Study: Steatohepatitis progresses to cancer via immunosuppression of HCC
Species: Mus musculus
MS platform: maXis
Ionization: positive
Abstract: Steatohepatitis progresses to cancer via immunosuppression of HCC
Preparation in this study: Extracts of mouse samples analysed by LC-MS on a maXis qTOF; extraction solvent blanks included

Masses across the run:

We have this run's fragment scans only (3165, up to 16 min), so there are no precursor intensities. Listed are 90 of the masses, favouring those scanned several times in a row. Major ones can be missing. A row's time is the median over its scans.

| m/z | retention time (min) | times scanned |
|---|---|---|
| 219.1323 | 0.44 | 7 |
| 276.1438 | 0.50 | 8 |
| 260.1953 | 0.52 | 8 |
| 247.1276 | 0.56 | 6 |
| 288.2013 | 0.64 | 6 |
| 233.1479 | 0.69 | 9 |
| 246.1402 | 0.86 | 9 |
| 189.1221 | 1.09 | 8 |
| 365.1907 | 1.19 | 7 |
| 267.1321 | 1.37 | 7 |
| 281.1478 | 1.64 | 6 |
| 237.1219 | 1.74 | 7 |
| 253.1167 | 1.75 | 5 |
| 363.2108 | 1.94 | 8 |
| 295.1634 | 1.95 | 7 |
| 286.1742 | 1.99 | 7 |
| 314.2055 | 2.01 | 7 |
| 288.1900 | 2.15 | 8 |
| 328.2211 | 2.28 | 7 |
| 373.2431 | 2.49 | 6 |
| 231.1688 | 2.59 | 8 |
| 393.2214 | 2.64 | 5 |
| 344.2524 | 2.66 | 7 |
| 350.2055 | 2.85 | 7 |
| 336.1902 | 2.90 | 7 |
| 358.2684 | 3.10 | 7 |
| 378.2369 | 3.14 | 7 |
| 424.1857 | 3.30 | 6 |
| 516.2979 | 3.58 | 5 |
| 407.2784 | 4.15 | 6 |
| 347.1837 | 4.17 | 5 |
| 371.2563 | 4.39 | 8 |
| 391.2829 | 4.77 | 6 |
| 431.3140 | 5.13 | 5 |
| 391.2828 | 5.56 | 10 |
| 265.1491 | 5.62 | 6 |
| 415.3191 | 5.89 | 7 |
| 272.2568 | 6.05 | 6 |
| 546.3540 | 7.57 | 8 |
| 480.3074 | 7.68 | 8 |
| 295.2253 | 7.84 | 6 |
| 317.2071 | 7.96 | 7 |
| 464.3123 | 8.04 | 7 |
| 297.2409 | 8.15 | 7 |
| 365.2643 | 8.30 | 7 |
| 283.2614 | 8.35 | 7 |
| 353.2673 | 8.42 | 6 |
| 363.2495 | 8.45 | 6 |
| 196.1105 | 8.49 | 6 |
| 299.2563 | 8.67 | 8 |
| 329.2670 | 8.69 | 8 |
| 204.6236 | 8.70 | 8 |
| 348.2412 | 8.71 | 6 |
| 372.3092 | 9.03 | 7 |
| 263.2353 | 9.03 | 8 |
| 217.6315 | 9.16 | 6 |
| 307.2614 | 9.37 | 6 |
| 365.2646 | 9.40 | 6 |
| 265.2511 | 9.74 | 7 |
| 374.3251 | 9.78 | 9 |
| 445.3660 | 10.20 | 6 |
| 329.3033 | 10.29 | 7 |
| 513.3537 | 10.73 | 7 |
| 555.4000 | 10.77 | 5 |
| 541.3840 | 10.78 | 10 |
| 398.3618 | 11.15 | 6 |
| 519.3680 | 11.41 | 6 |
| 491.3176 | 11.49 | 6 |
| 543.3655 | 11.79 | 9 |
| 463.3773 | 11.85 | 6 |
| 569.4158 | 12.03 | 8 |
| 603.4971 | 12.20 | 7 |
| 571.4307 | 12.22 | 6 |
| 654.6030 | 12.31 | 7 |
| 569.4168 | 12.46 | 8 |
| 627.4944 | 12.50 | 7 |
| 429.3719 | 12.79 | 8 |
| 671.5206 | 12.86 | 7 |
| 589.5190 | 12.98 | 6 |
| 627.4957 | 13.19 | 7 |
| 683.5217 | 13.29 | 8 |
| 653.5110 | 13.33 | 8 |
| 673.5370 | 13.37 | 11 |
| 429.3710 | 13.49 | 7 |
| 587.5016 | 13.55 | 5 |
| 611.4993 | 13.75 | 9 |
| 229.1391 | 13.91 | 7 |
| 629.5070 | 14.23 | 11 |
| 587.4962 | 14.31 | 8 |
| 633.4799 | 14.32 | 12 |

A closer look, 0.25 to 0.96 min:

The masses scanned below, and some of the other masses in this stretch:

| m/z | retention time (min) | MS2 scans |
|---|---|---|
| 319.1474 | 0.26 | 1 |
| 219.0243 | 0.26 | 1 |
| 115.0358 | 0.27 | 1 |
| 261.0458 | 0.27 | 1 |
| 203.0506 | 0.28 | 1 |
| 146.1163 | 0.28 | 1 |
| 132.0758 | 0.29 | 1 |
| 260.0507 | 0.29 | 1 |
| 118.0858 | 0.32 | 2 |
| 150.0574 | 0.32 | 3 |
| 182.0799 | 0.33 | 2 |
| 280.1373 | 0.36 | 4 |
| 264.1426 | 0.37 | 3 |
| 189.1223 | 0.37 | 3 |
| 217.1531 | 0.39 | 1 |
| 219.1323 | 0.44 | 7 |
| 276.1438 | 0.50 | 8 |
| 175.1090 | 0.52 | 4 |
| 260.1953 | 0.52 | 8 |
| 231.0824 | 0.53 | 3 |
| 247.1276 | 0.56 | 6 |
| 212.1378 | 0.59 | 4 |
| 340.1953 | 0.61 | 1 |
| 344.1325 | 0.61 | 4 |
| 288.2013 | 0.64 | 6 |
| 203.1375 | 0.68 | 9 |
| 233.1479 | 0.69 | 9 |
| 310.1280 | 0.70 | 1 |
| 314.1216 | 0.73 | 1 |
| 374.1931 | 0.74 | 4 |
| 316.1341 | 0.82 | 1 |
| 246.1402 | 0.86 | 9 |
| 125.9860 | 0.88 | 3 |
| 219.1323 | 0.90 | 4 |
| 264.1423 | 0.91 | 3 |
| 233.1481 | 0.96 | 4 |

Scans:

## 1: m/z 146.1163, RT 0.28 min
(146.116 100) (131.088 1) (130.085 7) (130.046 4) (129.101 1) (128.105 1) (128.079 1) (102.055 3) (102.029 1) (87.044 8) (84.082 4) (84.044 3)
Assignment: The ion is C7H16NO2+. (p = 1.00).
Peak formulas, by exact mass: 84.044 = C4H6NO+ | 84.082 = C5H10N+ (C2H6O2 lost) | 87.044 = C4H7O2+ (C3H9N lost) | 102.055 = C4H8NO2+ (C3H8 lost) | 130.085 = C6H12NO2+ (CH4 lost) | 146.116 = precursor

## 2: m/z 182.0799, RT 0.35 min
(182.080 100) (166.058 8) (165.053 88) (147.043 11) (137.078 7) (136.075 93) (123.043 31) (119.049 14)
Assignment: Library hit: Tyrosine; C9H11NO3; [M+H]+; NC(Cc1ccc(O)cc1)C(=O)O.
Peak formulas, by exact mass: 119.049 = C8H7O+ (CH5NO2 lost) | 123.043 = C7H7O2+ (C2H5NO lost) | 136.075 = C8H10NO+ (CH2O2 lost) | 147.043 = C9H7O2+ (H2O + NH3 lost) | 165.053 = C9H9O3+ (NH3 lost) | 182.080 = precursor

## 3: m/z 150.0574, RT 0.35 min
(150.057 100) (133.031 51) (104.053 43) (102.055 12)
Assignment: The ion is C5H12NO2S+. (p = 1.00).
Peak formulas, by exact mass: 102.055 = C4H8NO2+ (CH4S lost) | 104.053 = C4H10NS+ (CH2O2 lost) | 133.031 = C5H9O2S+ (NH3 lost) | 150.057 = precursor

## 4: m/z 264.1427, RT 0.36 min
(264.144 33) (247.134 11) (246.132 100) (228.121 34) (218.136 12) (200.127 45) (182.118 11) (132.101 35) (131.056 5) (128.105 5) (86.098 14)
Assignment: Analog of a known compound (CC(C)CC(NC(C=O)C(O)C(O)C(O)CO)C(=O)O); mass difference -30.0106, -CH2O. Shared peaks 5, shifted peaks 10. That gives C11H21NO6 ([M+H]+). The formula is firmer than the structure.
Peak formulas, by exact mass: 132.101 = C6H14NO2+ (C5H8O4 lost) | 182.118 = C10H16NO2+ | 200.127 = C10H18NO3+ (CH2O2 + H2O lost) | 228.121 = C11H18NO4+ (2 H2O lost) | 246.132 = C11H20NO5+ (H2O lost) | 264.144 = precursor

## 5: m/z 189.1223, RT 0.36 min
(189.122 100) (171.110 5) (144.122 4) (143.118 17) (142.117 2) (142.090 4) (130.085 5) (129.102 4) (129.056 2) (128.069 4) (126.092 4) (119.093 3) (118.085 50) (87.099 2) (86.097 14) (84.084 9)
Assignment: C8H17N2O3+; most likely C8H16N2O3 as [M+H]+. No structure assigned. (p = 0.90).
Peak formulas, by exact mass: 86.097 = C5H12N+ (C3H5NO3 lost) | 118.085 = C5H12NO2+ (C3H5NO lost) | 128.069 = C6H10NO2+ (C2H7NO lost) | 129.102 = C6H13N2O+ (C2H4O2 lost) | 130.085 = C6H12NO2+ (C2H5NO lost) | 143.118 = C7H15N2O+ (CH2O2 lost) | 189.122 = precursor
Candidates for C8H16N2O3 [M+H]+, with the chance of each: 2-(3-aminopropanoylamino)-3-methylbutanoic acid, CC(C)C(NC(=O)CCN)C(=O)O, p=0.14 | Ala-Val, CC(N)C(=O)NC(C(=O)O)C(C)C, p=0.06 | something else, p=0.80

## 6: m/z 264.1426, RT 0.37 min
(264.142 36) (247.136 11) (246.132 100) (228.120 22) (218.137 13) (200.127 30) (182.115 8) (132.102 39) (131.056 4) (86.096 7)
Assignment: C11H22NO6+; most likely C11H21NO6 as [M+H]+. No structure assigned. (p = 0.98). Class: Carboxylic acids and derivatives.
Peak formulas, by exact mass: 86.096 = C5H12N+ (C6H10O6 lost) | 132.102 = C6H14NO2+ (C5H8O4 lost) | 182.115 = C10H16NO2+ | 200.127 = C10H18NO3+ (CH2O2 + H2O lost) | 218.137 = C10H20NO4+ (CH2O2 lost) | 246.132 = C11H20NO5+ (H2O lost) | 264.142 = precursor
Candidates for C11H21NO6 [M+H]+, with the chance of each: CC(C)CC(NCC(=O)C(O)C(O)CO)C(=O)O, p=0.19 | CC(C)CC(NCC1(O)OCC(O)C1O)C(=O)O (in silico), p=0.11 | CCC(C)C(NCC(=O)C(O)C(O)CO)C(=O)O, p=0.04 | something else, p=0.66

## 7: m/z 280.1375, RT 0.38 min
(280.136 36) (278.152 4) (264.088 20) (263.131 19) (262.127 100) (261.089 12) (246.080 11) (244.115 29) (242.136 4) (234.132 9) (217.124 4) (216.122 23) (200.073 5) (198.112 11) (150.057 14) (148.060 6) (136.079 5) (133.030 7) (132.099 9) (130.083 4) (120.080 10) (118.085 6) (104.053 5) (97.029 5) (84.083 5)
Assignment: C11H22NO7+; most likely C11H21NO7 as [M+H]+. No structure assigned. (p = 0.96). Class: Carboxylic acids and derivatives.
Peak formulas, by exact mass: 97.029 = C5H5O2+ | 118.085 = C5H12NO2+ (C6H10O5 lost) | 120.080 = C8H10N+ | 148.060 = C5H10NO4+ (C6H12O3 lost) | 198.112 = C10H16NO3+ | 216.122 = C10H18NO4+ (CH2O2 + H2O lost) | 234.132 = C10H20NO5+ (CH2O2 lost) | 262.127 = C11H20NO6+ (H2O lost) | 280.136 = precursor
Candidates for C11H21NO7 [M+H]+, with the chance of each: N-(1-Deoxy-1-fructosyl)valine, CC(C)C(NCC1(O)OC(CO)C(O)C1O)C(=O)O, p=0.23 | CC(C)C(NCC(=O)C(O)C(O)C(O)CO)C(=O)O, p=0.12 | N-(1-deoxy-fructopyranos-1-yl)-valine betaine, CC(C)C(NCC1(O)OCC(O)C(O)C1O)C(=O)O, p=0.09 | CC(C)C(NC(C=O)C(O)C(O)C(O)CO)C(=O)O, p=0.07 | something else, p=0.49

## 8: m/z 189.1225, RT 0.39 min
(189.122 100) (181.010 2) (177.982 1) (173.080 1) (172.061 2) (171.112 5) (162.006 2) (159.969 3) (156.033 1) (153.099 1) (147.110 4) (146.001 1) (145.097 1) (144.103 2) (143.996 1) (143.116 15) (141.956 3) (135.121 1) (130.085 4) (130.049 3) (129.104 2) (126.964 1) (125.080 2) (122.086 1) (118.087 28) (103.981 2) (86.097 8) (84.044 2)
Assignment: C8H17N2O3+; most likely C8H16N2O3 as [M+H]+. No structure assigned. (p = 0.96).
Peak formulas, by exact mass: 84.044 = C4H6NO+ (C4H11NO2 lost) | 86.097 = C5H12N+ (C3H5NO3 lost) | 118.087 = C5H12NO2+ (C3H5NO lost) | 130.049 = C5H8NO3+ (C3H9N lost) | 130.085 = C6H12NO2+ (C2H5NO lost) | 145.097 = C6H13N2O2+ (C2H4O lost) | 171.112 = C8H15N2O2+ (H2O lost) | 189.122 = precursor
Candidates for C8H16N2O3 [M+H]+, with the chance of each: 2-(3-aminopropanoylamino)-3-methylbutanoic acid, CC(C)C(NC(=O)CCN)C(=O)O, p=0.07 | Ala-Val, CC(N)C(=O)NC(C(=O)O)C(C)C, p=0.05 | something else, p=0.88

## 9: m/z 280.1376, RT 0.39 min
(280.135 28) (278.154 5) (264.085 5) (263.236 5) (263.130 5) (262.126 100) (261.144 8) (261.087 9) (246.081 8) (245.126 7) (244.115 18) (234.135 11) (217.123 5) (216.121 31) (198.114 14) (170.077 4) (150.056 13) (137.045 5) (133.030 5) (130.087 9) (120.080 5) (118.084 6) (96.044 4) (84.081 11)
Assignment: C11H22NO7+; most likely C11H21NO7 as [M+H]+. No structure assigned. (p = 0.95).
Peak formulas, by exact mass: 84.081 = C5H10N+ (C6H12O7 lost) | 96.044 = C5H6NO+ | 120.080 = C8H10N+ | 137.045 = C4H9O5+ (C7H13NO2 lost) | 216.121 = C10H18NO4+ (CH2O2 + H2O lost) | 244.115 = C11H18NO5+ (2 H2O lost) | 262.126 = C11H20NO6+ (H2O lost) | 280.135 = precursor
Candidates for C11H21NO7 [M+H]+, with the chance of each: N-(1-Deoxy-1-fructosyl)valine, CC(C)C(NCC1(O)OC(CO)C(O)C1O)C(=O)O, p=0.22 | CC(C)C(NCC(=O)C(O)C(O)C(O)CO)C(=O)O, p=0.12 | N-(1-deoxy-fructopyranos-1-yl)-valine betaine, CC(C)C(NCC1(O)OCC(O)C(O)C1O)C(=O)O, p=0.09 | CC(C)C(NC(C=O)C(O)C(O)C(O)CO)C(=O)O, p=0.07 | something else, p=0.50

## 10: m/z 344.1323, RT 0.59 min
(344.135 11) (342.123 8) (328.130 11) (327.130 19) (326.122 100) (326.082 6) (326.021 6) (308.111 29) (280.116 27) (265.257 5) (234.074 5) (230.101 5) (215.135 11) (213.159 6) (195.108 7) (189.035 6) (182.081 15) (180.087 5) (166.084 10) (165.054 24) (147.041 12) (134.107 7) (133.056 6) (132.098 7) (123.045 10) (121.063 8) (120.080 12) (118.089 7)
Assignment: C15H22NO8+; most likely C15H21NO8 as [M+H]+. No structure assigned. (p = 0.93). Class: Carboxylic acids and derivatives.
Peak formulas, by exact mass: 120.080 = C8H10N+ | 165.054 = C9H9O3+ (C6H13NO5 lost) | 180.087 = C6H14NO5+ (C9H8O3 lost) | 182.081 = C9H12NO3+ (C6H10O5 lost) | 230.101 = C10H16NO5+ (C5H6O3 lost) | 234.074 = C12H12NO4+ | 280.116 = C14H18NO5+ (CH2O2 + H2O lost) | 308.111 = C15H18NO6+ (2 H2O lost) | 326.122 = C15H20NO7+ (H2O lost) | 327.130 = C15H21NO7+• | 344.135 = precursor
Candidates for C15H21NO8 [M+H]+, with the chance of each: N-(1-deoxy-fructopyranos-1-yl)-tyrosine betaine, O=C(O)C(Cc1ccc(O)cc1)NCC1(O)OCC(O)C(O)C1O, p=0.25 | N-Fructosyl tyrosine, O=C(O)C(Cc1ccc(O)cc1)NCC1(O)OC(CO)C(O)C1O, p=0.17 | something else, p=0.58

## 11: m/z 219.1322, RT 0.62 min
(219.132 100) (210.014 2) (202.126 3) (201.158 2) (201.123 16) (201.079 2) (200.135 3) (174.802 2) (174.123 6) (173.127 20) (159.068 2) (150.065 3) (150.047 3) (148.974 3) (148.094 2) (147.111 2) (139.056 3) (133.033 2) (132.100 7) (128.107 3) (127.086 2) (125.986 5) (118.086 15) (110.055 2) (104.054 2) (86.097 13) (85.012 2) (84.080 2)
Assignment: C9H19N2O4+; most likely C9H18N2O4 as [M+H]+. No structure assigned. (p = 0.80). Class: Carboxylic acids and derivatives.
Peak formulas, by exact mass: 84.080 = C5H10N+ (C4H9NO4 lost) | 86.097 = C5H12N+ (C4H7NO4 lost) | 118.086 = C5H12NO2+ (C4H7NO2 lost) | 127.086 = C6H11N2O+ (C3H8O3 lost) | 128.107 = C7H14NO+ (C2H5NO3 lost) | 132.100 = C6H14NO2+ (C3H5NO2 lost) | 147.111 = C6H15N2O2+ (C3H4O2 lost) | 173.127 = C8H17N2O2+ (CH2O2 lost) | 201.123 = C9H17N2O3+ (H2O lost) | 219.132 = precursor
Candidates for C9H18N2O4 [M+H]+, with the chance of each: Serylleucine, CC(C)CC(NC(=O)C(N)CO)C(=O)O, p=0.14 | CC(C)CC(NC(=O)C(O)CN)C(=O)O, p=0.08 | something else, p=0.78

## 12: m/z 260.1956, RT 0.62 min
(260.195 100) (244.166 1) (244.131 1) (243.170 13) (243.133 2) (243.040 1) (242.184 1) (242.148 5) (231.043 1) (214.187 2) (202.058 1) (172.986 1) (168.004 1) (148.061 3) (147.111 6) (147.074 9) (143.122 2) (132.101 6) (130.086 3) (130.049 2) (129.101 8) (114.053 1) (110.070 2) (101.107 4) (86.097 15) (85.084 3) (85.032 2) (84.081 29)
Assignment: Formula C12H25N3O3, ion [M+H]+. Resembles Lysyl-Isoleucine (CCC(C)C(NC(=O)C(N)CCCCN)C(=O)O) but not peak for peak; possibly an isomer. The isomer H-Lys-Leu-OH (CC(C)CC(NC(=O)C(N)CCCCN)C(=O)O) fits about as well. Belongs to Carboxylic acids and derivatives.
Peak formulas, by exact mass: 84.081 = C5H10N+ (C7H16N2O3 lost) | 86.097 = C5H12N+ (C7H14N2O3 lost) | 101.107 = C5H13N2+ (C7H13NO3 lost) | 129.101 = C6H13N2O+ (C6H13NO2 lost) | 130.049 = C5H8NO3+ (C7H18N2 lost) | 130.086 = C6H12NO2+ (C6H14N2O lost) | 132.101 = C6H14NO2+ (C6H12N2O lost) | 147.111 = C6H15N2O2+ (C6H11NO lost) | 242.184 = C12H24N3O2+ (H2O lost) | 243.170 = C12H23N2O3+ (NH3 lost) | 260.195 = precursor

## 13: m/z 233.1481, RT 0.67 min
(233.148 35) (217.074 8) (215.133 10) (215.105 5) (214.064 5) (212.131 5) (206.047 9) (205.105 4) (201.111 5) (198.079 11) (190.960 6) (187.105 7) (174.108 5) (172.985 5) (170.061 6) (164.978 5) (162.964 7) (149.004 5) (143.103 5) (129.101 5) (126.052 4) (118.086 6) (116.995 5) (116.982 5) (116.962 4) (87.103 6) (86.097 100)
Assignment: C10H21N2O4+; most likely C10H20N2O4 as [M+H]+. No structure assigned. (p = 0.92). Class: Carboxylic acids and derivatives.
Peak formulas, by exact mass: 86.097 = C5H12N+ (C5H9NO4 lost) | 118.086 = C5H12NO2+ (C5H9NO2 lost) | 129.101 = C6H13N2O+ (C4H8O3 lost) | 233.148 = precursor

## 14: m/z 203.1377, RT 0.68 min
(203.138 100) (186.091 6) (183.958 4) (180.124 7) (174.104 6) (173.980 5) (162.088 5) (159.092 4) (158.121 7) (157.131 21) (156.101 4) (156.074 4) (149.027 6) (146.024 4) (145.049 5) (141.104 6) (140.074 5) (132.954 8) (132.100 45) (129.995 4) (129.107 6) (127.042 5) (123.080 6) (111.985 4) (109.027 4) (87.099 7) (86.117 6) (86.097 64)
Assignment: C9H19N2O3+; most likely C9H18N2O3 as [M+H]+. No structure assigned. (p = 0.94).
Peak formulas, by exact mass: 86.097 = C5H12N+ (C4H7NO3 lost) | 109.027 = C6H5O2+ | 123.080 = C8H11O+ | 132.100 = C6H14NO2+ (C3H5NO lost) | 156.101 = C8H14NO2+ (CH5NO lost) | 203.138 = precursor
Candidates for C9H18N2O3 [M+H]+, with the chance of each: Ala-Leu, CC(C)CC(NC(=O)C(C)N)C(=O)O, p=0.26 | Ala-Ile, CCC(C)C(NC(=O)C(C)N)C(=O)O, p=0.22 | H-Beta-Ala-Leu-OH, CC(C)CC(NC(=O)CCN)C(=O)O, p=0.04 | something else, p=0.48

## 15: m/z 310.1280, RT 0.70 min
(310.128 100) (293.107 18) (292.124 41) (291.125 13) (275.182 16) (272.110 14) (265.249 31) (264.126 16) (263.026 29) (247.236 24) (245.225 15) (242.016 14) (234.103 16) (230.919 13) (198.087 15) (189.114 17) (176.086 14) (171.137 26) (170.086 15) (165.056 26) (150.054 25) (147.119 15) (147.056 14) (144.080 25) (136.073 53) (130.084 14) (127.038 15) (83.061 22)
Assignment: Fragments with one fitting formula: 144.080 C10H10N+, 83.061 C4H7N2+. Formula: undetermined. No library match.

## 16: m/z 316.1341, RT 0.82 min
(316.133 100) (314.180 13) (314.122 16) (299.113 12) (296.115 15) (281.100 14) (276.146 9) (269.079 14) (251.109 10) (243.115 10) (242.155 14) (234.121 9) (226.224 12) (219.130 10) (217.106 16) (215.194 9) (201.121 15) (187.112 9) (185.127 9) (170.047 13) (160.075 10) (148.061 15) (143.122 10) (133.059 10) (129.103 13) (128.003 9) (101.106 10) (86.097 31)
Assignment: The ion is C12H23NNaO7+. Another ion of the same compound would help confirm this.

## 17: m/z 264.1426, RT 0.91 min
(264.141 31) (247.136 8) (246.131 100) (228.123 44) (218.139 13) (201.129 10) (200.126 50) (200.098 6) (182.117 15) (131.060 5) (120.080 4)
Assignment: C11H22NO6+; most likely C11H21NO6 as [M+H]+. No structure assigned. (p = 0.95).
Peak formulas, by exact mass: 120.080 = C8H10N+ | 182.117 = C10H16NO2+ | 200.126 = C10H18NO3+ (CH2O2 + H2O lost) | 218.139 = C10H20NO4+ (CH2O2 lost) | 228.123 = C11H18NO4+ (2 H2O lost) | 246.131 = C11H20NO5+ (H2O lost) | 264.141 = precursor
Candidates for C11H21NO6 [M+H]+, with the chance of each: CC(C)CC(NCC(=O)C(O)C(O)CO)C(=O)O, p=0.19 | CC(C)CC(NCC1(O)OCC(O)C1O)C(=O)O (in silico), p=0.11 | CCC(C)C(NCC(=O)C(O)C(O)CO)C(=O)O, p=0.04 | something else, p=0.66

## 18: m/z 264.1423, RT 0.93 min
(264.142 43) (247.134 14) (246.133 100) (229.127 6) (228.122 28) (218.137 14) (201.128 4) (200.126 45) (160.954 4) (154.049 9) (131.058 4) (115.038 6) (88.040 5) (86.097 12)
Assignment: C11H22NO6+; most likely C11H21NO6 as [M+H]+. No structure assigned. (p = 0.94). Class: Carboxylic acids and derivatives.
Peak formulas, by exact mass: 88.040 = C3H6NO2+ (C8H16O4 lost) | 115.038 = C5H7O3+ (C6H15NO3 lost) | 200.126 = C10H18NO3+ (CH2O2 + H2O lost) | 218.137 = C10H20NO4+ (CH2O2 lost) | 228.122 = C11H18NO4+ (2 H2O lost) | 246.133 = C11H20NO5+ (H2O lost) | 264.142 = precursor
Candidates for C11H21NO6 [M+H]+, with the chance of each: CC(C)CC(NCC(=O)C(O)C(O)CO)C(=O)O, p=0.19 | CC(C)CC(NCC1(O)OCC(O)C1O)C(=O)O (in silico), p=0.11 | CCC(C)C(NCC(=O)C(O)C(O)CO)C(=O)O, p=0.04 | something else, p=0.66

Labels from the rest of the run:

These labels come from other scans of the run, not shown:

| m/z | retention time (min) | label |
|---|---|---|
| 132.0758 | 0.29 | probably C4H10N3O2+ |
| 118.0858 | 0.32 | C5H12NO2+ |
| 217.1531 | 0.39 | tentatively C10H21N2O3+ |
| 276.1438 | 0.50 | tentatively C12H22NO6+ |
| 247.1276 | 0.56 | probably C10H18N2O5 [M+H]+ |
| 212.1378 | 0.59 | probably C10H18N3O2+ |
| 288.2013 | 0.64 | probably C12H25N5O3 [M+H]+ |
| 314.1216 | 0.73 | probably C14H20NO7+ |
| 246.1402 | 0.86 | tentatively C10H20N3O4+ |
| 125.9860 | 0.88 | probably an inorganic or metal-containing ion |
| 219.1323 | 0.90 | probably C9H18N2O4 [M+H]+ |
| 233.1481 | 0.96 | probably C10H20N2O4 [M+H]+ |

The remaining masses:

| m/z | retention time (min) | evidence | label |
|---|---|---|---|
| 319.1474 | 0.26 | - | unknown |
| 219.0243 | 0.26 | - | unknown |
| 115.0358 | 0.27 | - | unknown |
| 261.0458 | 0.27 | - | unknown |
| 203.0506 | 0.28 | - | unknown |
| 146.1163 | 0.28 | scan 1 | C7H16NO2+ |
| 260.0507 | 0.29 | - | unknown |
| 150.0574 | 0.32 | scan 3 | C5H12NO2S+ |
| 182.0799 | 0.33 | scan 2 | putatively Tyrosine, C9H11NO3 [M+H]+ |
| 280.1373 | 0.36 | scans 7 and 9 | probably C11H21NO7 [M+H]+ |
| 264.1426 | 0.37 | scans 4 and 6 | probably C11H21NO6 [M+H]+ |
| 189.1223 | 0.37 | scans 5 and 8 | probably C8H16N2O3 [M+H]+ |
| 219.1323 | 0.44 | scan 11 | probably C9H18N2O4 [M+H]+ |
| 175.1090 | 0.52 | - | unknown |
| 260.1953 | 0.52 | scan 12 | tentatively Lysyl-Isoleucine or an isomer, C12H25N3O3 [M+H]+ |
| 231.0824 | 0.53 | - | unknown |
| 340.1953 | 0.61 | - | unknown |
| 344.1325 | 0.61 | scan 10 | probably C15H21NO8 [M+H]+ |
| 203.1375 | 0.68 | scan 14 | probably C9H18N2O3 [M+H]+ |
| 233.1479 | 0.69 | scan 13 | probably C10H20N2O4 [M+H]+ |
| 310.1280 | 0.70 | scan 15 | unknown |
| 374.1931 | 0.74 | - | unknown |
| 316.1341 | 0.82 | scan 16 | probably C12H23NNaO7+ |
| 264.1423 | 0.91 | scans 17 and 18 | probably C11H21NO6 [M+H]+ |